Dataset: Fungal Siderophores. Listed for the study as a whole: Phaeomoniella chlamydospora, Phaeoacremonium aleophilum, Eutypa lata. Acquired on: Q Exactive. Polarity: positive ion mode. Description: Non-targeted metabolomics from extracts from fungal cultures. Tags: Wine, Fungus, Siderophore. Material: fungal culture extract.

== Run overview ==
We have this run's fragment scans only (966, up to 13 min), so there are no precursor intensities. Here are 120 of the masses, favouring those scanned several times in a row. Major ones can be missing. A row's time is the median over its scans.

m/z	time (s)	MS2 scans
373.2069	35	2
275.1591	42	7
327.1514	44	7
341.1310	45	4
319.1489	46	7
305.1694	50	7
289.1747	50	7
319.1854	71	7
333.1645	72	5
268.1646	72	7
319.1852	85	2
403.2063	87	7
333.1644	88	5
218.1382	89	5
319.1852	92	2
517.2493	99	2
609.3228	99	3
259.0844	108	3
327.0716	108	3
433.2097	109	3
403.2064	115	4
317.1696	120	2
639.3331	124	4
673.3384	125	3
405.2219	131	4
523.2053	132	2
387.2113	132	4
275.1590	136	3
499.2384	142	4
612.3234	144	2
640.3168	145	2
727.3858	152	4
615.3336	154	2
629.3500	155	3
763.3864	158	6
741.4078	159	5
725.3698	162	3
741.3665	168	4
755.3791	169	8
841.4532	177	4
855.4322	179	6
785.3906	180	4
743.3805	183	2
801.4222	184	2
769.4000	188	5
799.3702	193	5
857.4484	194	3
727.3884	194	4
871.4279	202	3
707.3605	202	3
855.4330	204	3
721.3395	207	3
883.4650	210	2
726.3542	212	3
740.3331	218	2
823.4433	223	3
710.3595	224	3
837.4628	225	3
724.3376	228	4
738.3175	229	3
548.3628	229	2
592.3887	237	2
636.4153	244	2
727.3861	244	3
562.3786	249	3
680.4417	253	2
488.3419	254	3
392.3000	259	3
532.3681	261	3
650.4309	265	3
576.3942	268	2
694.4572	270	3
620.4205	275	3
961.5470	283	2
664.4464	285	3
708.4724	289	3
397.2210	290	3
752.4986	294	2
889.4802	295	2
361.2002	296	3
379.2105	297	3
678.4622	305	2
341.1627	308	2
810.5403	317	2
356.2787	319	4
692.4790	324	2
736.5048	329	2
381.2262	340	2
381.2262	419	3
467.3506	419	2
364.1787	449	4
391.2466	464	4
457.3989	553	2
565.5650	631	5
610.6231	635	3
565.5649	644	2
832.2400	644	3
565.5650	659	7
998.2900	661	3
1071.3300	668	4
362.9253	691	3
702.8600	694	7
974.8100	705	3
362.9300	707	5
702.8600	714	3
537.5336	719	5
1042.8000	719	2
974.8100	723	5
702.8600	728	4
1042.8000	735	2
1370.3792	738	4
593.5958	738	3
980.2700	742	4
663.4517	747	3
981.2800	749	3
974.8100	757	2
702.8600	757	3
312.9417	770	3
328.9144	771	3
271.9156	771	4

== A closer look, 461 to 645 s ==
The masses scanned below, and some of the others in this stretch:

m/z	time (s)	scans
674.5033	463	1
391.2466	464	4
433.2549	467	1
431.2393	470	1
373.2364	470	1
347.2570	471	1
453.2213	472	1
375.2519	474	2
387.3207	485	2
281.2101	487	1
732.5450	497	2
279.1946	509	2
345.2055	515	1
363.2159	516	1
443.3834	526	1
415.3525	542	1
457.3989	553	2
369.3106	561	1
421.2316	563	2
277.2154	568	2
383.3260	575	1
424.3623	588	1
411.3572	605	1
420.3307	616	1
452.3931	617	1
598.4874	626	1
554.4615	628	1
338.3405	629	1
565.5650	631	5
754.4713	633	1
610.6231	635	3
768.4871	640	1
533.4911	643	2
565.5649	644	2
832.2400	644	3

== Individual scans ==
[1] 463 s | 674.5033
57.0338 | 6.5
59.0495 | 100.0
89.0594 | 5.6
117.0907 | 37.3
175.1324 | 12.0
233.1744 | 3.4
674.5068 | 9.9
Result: [M+NH4]+ of C33H68O12: PPG (11), CC(O)COC(C)COC(C)COC(C)COC(C)COC(C)COC(C)COC(C)COC(C)COC(C)COC(C)CO. (p = 0.94). Likely class: Organooxygen compounds.
Structure candidates for C33H68O12 [M+NH4]+, most likely first: PPG (11), CC(O)COC(C)COC(C)COC(C)COC(C)COC(C)COC(C)COC(C)COC(C)COC(C)COC(C)CO, p=0.94 | something else, p=0.06
Peaks: 57.0338 C3H5O+ | 59.0495 C3H7O+ | 89.0594 C4H9O2+ | 117.0907 C6H13O2+ | 175.1324 C9H19O3+ | 674.5068 C33H72NO12+ (precursor)

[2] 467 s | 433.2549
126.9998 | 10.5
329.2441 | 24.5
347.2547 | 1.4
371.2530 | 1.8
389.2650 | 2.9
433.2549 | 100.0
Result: C23H38NaO6+; most likely C23H38O6 as [M+Na]+. No structure assigned. (p = 0.98). Likely class: Prenol lipids.
Peaks: 126.9998 C3H4NaO4+ | 329.2441 C20H34NaO2+ (loss of C3H4O4) | 347.2547 C20H36NaO3+ (loss of C3H2O3) | 389.2650 C22H38NaO4+ (loss of CO2) | 433.2549 C23H38NaO6+ (precursor)

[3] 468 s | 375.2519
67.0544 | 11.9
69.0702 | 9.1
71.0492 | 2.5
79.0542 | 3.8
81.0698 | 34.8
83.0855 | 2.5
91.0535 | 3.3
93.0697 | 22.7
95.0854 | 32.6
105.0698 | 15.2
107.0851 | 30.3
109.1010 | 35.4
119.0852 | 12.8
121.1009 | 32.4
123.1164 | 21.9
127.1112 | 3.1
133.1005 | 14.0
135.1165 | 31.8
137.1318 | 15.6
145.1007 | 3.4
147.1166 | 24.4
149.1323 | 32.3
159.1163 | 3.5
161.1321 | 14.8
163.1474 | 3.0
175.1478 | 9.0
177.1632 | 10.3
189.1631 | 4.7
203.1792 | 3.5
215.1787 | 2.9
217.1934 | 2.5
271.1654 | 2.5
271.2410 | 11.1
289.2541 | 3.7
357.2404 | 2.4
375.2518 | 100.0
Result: Ion formula C23H35O4+; adduct and structure open. (p = 0.98).
Peaks: 67.0544 C5H7+ | 69.0702 C5H9+ | 71.0492 C4H7O+ | 79.0542 C6H7+ | 81.0698 C6H9+ | 83.0855 C6H11+ | 91.0535 C7H7+ | 93.0697 C7H9+ | 95.0854 C7H11+ | 105.0698 C8H9+ | 107.0851 C8H11+ | 109.1010 C8H13+ | 119.0852 C9H11+ | 121.1009 C9H13+ | 123.1164 C9H15+ | 127.1112 C8H15O+ | 133.1005 C10H13+ | 135.1165 C10H15+ | 137.1318 C10H17+ | 145.1007 C11H13+ | 147.1166 C11H15+ | 149.1323 C11H17+ | 159.1163 C12H15+ | 161.1321 C12H17+ | 163.1474 C12H19+ | 175.1478 C13H19+ | 177.1632 C13H21+ (loss of C10H14O4) | 189.1631 C14H21+ (loss of C9H14O4) | 203.1792 C15H23+ (loss of C8H12O4) | 215.1787 C16H23+ (loss of C7H12O4) | 271.2410 C20H31+ (loss of C3H4O4) | 357.2404 C23H33O3+ (loss of H2O) | 375.2518 C23H35O4+ (precursor)

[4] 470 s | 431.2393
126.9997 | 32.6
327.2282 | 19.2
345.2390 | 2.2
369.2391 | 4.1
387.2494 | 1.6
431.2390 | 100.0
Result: C23H36NaO6+; most likely C23H36O6 as [M+Na]+. No structure assigned. (p = 0.96). Likely class: Prenol lipids.
Structure candidates for C23H36O6 [M+Na]+, most likely first: CC1CCC2(C)C(COC(=O)CC(=O)O)=CCCC2C1(C)CCC1COC(O)C1, p=0.10 | CC(=CCOC(=O)CC(=O)O)CCC1C(C)=CCC2C(C)(C)C(O)C(O)CC12C (in silico), p=0.03 | something else, p=0.87
Peaks: 126.9997 C3H4NaO4+ | 327.2282 C20H32NaO2+ (loss of C3H4O4) | 345.2390 C20H34NaO3+ (loss of C3H2O3) | 369.2391 C22H34NaO3+ (loss of CH2O3) | 387.2494 C22H36NaO4+ (loss of CO2) | 431.2390 C23H36NaO6+ (precursor)

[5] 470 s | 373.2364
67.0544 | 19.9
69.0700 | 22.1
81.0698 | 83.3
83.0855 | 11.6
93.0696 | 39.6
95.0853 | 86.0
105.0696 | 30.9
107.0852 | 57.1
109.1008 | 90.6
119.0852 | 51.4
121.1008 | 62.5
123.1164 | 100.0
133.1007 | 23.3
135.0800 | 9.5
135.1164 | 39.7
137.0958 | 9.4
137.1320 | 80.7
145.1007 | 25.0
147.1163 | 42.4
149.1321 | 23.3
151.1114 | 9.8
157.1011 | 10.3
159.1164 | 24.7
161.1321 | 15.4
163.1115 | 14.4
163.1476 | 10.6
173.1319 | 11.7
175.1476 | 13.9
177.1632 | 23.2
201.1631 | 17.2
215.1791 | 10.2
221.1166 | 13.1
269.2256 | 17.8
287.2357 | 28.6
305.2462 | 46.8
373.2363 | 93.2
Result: Ion formula C23H33O4+; adduct and structure open. (p = 0.91).
Peaks: 67.0544 C5H7+ | 69.0700 C5H9+ | 81.0698 C6H9+ | 83.0855 C6H11+ | 93.0696 C7H9+ | 95.0853 C7H11+ | 105.0696 C8H9+ | 107.0852 C8H11+ | 109.1008 C8H13+ | 119.0852 C9H11+ | 121.1008 C9H13+ | 123.1164 C9H15+ | 133.1007 C10H13+ | 135.0800 C9H11O+ | 135.1164 C10H15+ | 137.0958 C9H13O+ | 137.1320 C10H17+ | 145.1007 C11H13+ | 147.1163 C11H15+ | 149.1321 C11H17+ | 151.1114 C10H15O+ | 157.1011 C12H13+ | 159.1164 C12H15+ | 161.1321 C12H17+ | 163.1115 C11H15O+ | 163.1476 C12H19+ | 173.1319 C13H17+ | 175.1476 C13H19+ (loss of C10H14O4) | 177.1632 C13H21+ (loss of C10H12O4) | 201.1631 C15H21+ (loss of C8H12O4) | 215.1791 C16H23+ (loss of C7H10O4) | 221.1166 C13H17O3+ (loss of C10H16O) | 269.2256 C20H29+ (loss of C3H4O4) | 287.2357 C20H31O+ (loss of C3H2O3) | 373.2363 C23H33O4+ (precursor)

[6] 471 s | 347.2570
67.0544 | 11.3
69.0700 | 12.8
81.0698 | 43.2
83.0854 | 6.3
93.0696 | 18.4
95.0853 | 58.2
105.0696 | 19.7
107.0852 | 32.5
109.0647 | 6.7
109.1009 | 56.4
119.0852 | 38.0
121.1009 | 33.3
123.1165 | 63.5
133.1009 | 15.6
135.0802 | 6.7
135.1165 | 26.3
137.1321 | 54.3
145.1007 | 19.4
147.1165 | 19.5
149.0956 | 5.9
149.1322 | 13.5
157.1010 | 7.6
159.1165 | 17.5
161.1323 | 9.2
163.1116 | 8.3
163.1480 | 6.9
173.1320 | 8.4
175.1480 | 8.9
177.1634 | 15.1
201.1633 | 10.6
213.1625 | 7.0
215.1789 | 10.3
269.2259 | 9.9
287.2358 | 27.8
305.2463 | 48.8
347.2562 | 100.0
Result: Precursor ion composition C22H35O3+; no structure assigned.
Peaks: 67.0544 C5H7+ | 69.0700 C5H9+ | 81.0698 C6H9+ | 83.0854 C6H11+ | 93.0696 C7H9+ | 95.0853 C7H11+ | 105.0696 C8H9+ | 107.0852 C8H11+ | 109.0647 C7H9O+ | 109.1009 C8H13+ | 119.0852 C9H11+ | 121.1009 C9H13+ | 123.1165 C9H15+ | 133.1009 C10H13+ | 135.0802 C9H11O+ | 135.1165 C10H15+ | 137.1321 C10H17+ | 145.1007 C11H13+ | 147.1165 C11H15+ | 149.0956 C10H13O+ (loss of C12H22O2) | 149.1322 C11H17+ (loss of C11H18O3) | 157.1010 C12H13+ (loss of C10H22O3) | 159.1165 C12H15+ (loss of C10H20O3) | 161.1323 C12H17+ (loss of C10H18O3) | 163.1116 C11H15O+ (loss of C11H20O2) | 163.1480 C12H19+ (loss of C10H16O3) | 173.1320 C13H17+ (loss of C9H18O3) | 175.1480 C13H19+ (loss of C9H16O3) | 177.1634 C13H21+ (loss of C9H14O3) | 201.1633 C15H21+ (loss of C7H14O3) | 213.1625 C16H21+ (loss of C6H14O3) | 215.1789 C16H23+ (loss of C6H12O3) | 269.2259 C20H29+ (loss of C2H6O3) | 287.2358 C20H31O+ (loss of C2H4O2) | 305.2463 C20H33O2+ (loss of C2H2O) | 347.2562 C22H35O3+ (precursor)

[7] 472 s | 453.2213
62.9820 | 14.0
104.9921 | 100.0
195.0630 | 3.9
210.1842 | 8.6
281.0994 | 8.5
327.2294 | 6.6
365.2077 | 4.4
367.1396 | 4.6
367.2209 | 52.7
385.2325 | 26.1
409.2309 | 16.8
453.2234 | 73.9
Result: Comes out with scan 4, and the two masses fit one molecule, C23H36O6, as [M+Na]+ there and [M+2Na-H]+ here. From this scan alone: Neutral losses: CO2 to 409.2309, C3H2O3 to 367.2209. No confident formula. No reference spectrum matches.

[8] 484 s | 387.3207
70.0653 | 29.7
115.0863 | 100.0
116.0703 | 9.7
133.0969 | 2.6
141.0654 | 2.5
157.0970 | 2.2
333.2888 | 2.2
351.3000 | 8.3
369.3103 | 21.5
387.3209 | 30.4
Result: Tentative: 3-hydroxyhexadecanoyl ornithine (C21H42N2O4, [M+H]+), CCCCCCCCCCCCCC(O)CC(=O)NC(CCCN)C(=O)O, or a close isomer. The isomer (3-hydroxypentadecanoyl)lysine fits about as well.
Peaks: 70.0653 C4H8N+ | 115.0863 C5H11N2O+ | 116.0703 C5H10NO2+ | 133.0969 C5H13N2O2+ | 351.3000 C21H39N2O2+ (loss of 2 H2O) | 369.3103 C21H41N2O3+ (loss of H2O) | 387.3209 C21H43N2O4+ (precursor)

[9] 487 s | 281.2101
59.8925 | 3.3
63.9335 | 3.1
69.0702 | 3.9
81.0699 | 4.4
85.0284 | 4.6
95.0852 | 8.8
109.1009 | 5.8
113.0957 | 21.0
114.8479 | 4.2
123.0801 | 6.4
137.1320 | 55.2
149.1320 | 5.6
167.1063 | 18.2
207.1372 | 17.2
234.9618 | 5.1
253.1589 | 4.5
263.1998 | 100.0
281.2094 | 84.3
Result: C17H29O3+; most likely C17H28O3 as [M+H]+. No structure assigned. (p = 0.70).
Peaks: 81.0699 C6H9+ | 85.0284 C4H5O2+ (loss of C13H24O) | 95.0852 C7H11+ (loss of C10H18O3) | 109.1009 C8H13+ (loss of C9H16O3) | 113.0957 C7H13O+ (loss of C10H16O2) | 123.0801 C8H11O+ (loss of C9H18O2) | 137.1320 C10H17+ (loss of C7H12O3) | 149.1320 C11H17+ (loss of C6H12O3) | 167.1063 C10H15O2+ (loss of C7H14O) | 207.1372 C13H19O2+ (loss of C4H10O) | 263.1998 C17H27O2+ (loss of H2O) | 281.2094 C17H29O3+ (precursor)

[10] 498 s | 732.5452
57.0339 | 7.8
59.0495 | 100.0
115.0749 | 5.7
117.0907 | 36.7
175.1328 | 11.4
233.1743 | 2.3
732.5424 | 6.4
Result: [M+NH4]+ of C36H74O13: PPG (12), CC(O)COC(C)COC(C)COC(C)COC(C)COC(C)COC(C)COC(C)COC(C)COC(C)COC(C)COC(C)CO. (p = 0.95). Likely class: Organooxygen compounds.
Structure candidates for C36H74O13 [M+NH4]+, most likely first: PPG (12), CC(O)COC(C)COC(C)COC(C)COC(C)COC(C)COC(C)COC(C)COC(C)COC(C)COC(C)COC(C)CO, p=0.95 | something else, p=0.05
Peaks: 57.0339 C3H5O+ | 59.0495 C3H7O+ | 115.0749 C6H11O2+ | 117.0907 C6H13O2+ | 175.1328 C9H19O3+ | 732.5424 C36H78NO13+ (precursor)

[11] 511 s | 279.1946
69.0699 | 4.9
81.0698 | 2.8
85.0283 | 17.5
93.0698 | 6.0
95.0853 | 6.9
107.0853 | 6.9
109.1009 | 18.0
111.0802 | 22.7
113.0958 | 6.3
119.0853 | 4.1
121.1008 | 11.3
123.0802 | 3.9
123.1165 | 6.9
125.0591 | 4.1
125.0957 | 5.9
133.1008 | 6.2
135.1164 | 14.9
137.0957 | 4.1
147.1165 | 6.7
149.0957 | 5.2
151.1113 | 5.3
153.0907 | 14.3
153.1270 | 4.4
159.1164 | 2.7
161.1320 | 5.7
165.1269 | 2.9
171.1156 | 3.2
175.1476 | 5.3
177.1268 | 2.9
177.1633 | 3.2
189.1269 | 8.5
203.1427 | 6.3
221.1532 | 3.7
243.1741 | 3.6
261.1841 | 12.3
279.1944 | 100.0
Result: Ion formula C17H27O3+; adduct and structure open. (p = 1.00).
Peaks: 69.0699 C5H9+ | 81.0698 C6H9+ (loss of C11H18O3) | 85.0283 C4H5O2+ (loss of C13H22O) | 93.0698 C7H9+ (loss of C10H18O3) | 95.0853 C7H11+ (loss of C10H16O3) | 107.0853 C8H11+ (loss of C9H16O3) | 109.1009 C8H13+ (loss of C9H14O3) | 111.0802 C7H11O+ (loss of C10H16O2) | 113.0958 C7H13O+ (loss of C10H14O2) | 119.0853 C9H11+ (loss of C8H16O3) | 121.1008 C9H13+ (loss of C8H14O3) | 123.0802 C8H11O+ (loss of C9H16O2) | 123.1165 C9H15+ (loss of C8H12O3) | 125.0591 C7H9O2+ (loss of C10H18O) | 125.0957 C8H13O+ (loss of C9H14O2) | 133.1008 C10H13+ (loss of C7H14O3) | 135.1164 C10H15+ (loss of C7H12O3) | 137.0957 C9H13O+ (loss of C8H14O2) | 147.1165 C11H15+ (loss of C6H12O3) | 149.0957 C10H13O+ (loss of C7H14O2) | 151.1113 C10H15O+ (loss of C7H12O2) | 153.0907 C9H13O2+ (loss of C8H14O) | 153.1270 C10H17O+ (loss of C7H10O2) | 159.1164 C12H15+ (loss of C5H12O3) | 161.1320 C12H17+ (loss of C5H10O3) | 165.1269 C11H17O+ (loss of C6H10O2) | 175.1476 C13H19+ (loss of C4H8O3) | 177.1268 C12H17O+ (loss of C5H10O2) | 177.1633 C13H21+ (loss of C4H6O3) | 189.1269 C13H17O+ (loss of C4H10O2) | 203.1427 C14H19O+ (loss of C3H8O2) | 221.1532 C14H21O2+ (loss of C3H6O) | 243.1741 C17H23O+ (loss of 2 H2O) | 261.1841 C17H25O2+ (loss of H2O) | 279.1944 C17H27O3+ (precursor)

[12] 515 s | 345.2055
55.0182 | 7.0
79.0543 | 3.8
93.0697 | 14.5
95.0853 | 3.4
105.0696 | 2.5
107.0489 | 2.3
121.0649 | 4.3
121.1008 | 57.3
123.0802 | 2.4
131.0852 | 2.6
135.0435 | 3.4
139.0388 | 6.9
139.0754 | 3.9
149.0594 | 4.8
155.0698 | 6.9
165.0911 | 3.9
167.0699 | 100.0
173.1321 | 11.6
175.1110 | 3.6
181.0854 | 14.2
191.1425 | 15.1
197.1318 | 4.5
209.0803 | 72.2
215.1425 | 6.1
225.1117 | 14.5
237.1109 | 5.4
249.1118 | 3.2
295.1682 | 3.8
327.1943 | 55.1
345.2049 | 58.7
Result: Ion formula C21H29O4+; adduct and structure open. (p = 0.98).
Peaks: 55.0182 C3H3O+ | 93.0697 C7H9+ | 121.0649 C8H9O+ | 121.1008 C9H13+ | 139.0388 C7H7O3+ | 149.0594 C9H9O2+ (loss of C12H20O2) | 155.0698 C8H11O3+ (loss of C13H18O) | 167.0699 C9H11O3+ (loss of C12H18O) | 173.1321 C13H17+ (loss of C8H12O4) | 181.0854 C10H13O3+ (loss of C11H16O) | 191.1425 C13H19O+ (loss of C8H10O3) | 197.1318 C15H17+ (loss of C6H12O4) | 209.0803 C11H13O4+ (loss of C10H16) | 215.1425 C15H19O+ (loss of C6H10O3) | 225.1117 C12H17O4+ (loss of C9H12) | 237.1109 C13H17O4+ (loss of C8H12) | 327.1943 C21H27O3+ (loss of H2O) | 345.2049 C21H29O4+ (precursor)

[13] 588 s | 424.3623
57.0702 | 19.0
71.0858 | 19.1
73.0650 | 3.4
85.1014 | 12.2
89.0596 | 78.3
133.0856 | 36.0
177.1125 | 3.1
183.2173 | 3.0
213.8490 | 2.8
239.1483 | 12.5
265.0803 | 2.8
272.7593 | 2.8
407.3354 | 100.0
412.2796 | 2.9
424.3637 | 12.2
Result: [M+NH4]+ of C22H46O6; probably Laureth-5, CCCCCCCCCCCCOCCOCCOCCOCCOCCO or a near isomer. (p = 0.75).
Peaks: 57.0702 C4H9+ | 71.0858 C5H11+ | 85.1014 C6H13+ | 239.1483 C10H23O6+ (loss of C12H27N) | 407.3354 C22H47O6+ (loss of NH3) | 424.3637 C22H50NO6+ (precursor)

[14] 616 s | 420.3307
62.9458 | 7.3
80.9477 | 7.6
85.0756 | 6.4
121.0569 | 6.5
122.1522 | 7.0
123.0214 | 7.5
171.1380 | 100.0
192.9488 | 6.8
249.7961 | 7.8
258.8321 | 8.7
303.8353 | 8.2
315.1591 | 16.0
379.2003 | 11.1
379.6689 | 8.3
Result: Tentative composition C22H46NO6+. (p = 0.70).
Structure candidates for C22H42O6 [M+NH4]+, most likely first: Triethylene glycol bis(2-ethylhexanoate), CCCCC(CC)C(=O)OCCOCCOCCOC(=O)C(CC)CCCC, p=0.12 | something else, p=0.88
Peaks: 171.1380 C10H19O2+

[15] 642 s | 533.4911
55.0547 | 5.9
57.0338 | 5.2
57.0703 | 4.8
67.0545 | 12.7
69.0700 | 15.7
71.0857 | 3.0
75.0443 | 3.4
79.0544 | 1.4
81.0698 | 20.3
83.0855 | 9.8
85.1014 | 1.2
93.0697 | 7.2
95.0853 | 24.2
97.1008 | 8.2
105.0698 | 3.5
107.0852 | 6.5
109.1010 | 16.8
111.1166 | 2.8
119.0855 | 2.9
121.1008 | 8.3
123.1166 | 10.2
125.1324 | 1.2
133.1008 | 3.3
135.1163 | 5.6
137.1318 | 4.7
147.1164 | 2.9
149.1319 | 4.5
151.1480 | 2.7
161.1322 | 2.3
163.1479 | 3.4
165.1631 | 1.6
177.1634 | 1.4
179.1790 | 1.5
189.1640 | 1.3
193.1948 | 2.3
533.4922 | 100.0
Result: C35H65O3+; most likely C35H64O3 as [M+H]+. No structure assigned. (p = 0.71).
Peaks: 55.0547 C4H7+ | 57.0338 C3H5O+ | 57.0703 C4H9+ | 67.0545 C5H7+ | 69.0700 C5H9+ | 71.0857 C5H11+ | 75.0443 C3H7O2+ | 79.0544 C6H7+ | 81.0698 C6H9+ | 83.0855 C6H11+ | 85.1014 C6H13+ | 93.0697 C7H9+ | 95.0853 C7H11+ | 97.1008 C7H13+ | 105.0698 C8H9+ | 107.0852 C8H11+ | 109.1010 C8H13+ | 111.1166 C8H15+ | 119.0855 C9H11+ | 121.1008 C9H13+ | 123.1166 C9H15+ | 125.1324 C9H17+ | 133.1008 C10H13+ | 135.1163 C10H15+ | 137.1318 C10H17+ | 147.1164 C11H15+ | 149.1319 C11H17+ | 151.1480 C11H19+ | 161.1322 C12H17+ | 163.1479 C12H19+ | 165.1631 C12H21+ | 177.1634 C13H21+ | 179.1790 C13H23+ | 189.1640 C14H21+ | 193.1948 C14H25+ | 533.4922 C35H65O3+ (precursor)

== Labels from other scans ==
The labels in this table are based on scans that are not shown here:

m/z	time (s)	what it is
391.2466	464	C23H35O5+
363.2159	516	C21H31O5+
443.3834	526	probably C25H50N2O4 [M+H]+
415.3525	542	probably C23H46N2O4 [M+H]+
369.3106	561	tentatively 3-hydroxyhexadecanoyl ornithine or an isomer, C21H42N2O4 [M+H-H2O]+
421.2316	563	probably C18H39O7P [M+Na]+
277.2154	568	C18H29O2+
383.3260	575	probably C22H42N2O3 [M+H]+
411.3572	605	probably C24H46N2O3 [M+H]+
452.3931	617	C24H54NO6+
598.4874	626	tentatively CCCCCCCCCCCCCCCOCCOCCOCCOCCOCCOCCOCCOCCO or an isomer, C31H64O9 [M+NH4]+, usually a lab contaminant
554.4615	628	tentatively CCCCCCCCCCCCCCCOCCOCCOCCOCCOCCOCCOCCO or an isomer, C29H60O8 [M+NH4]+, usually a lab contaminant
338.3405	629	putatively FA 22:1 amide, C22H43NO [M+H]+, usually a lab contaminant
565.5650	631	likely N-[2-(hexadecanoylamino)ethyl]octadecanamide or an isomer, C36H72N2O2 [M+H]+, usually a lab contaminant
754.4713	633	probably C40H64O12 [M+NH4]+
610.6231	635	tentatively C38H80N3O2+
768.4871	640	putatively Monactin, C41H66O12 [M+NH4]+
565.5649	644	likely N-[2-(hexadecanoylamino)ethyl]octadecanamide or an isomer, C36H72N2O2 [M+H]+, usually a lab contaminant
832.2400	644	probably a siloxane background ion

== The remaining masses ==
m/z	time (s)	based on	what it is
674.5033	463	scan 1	PPG (11), C33H68O12 [M+NH4]+, usually a lab contaminant
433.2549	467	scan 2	probably C23H38O6 [M+Na]+
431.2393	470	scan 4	probably C23H36O6 [M+Na]+
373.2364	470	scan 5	C23H33O4+
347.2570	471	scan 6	C22H35O3+
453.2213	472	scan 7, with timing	probably [M+2Na-H]+ of the molecule that gives 431.2393 (C23H36O6)
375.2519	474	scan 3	C23H35O4+
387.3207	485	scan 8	tentatively 3-hydroxyhexadecanoyl ornithine or an isomer, C21H42N2O4 [M+H]+
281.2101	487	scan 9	probably C17H28O3 [M+H]+
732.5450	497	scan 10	PPG (12), C36H74O13 [M+NH4]+, usually a lab contaminant
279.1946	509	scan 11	C17H27O3+
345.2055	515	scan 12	C21H29O4+
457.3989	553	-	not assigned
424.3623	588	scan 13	likely Laureth-5 or an isomer, C22H46O6 [M+NH4]+, usually a lab contaminant
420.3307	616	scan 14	tentatively C22H46NO6+
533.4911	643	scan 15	probably C35H64O3 [M+H]+

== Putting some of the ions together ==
- At 470 s, 2 masses probably come from one molecule, C23H36O6: 431.2393 [M+Na]+ and 453.2213 [M+2Na-H]+.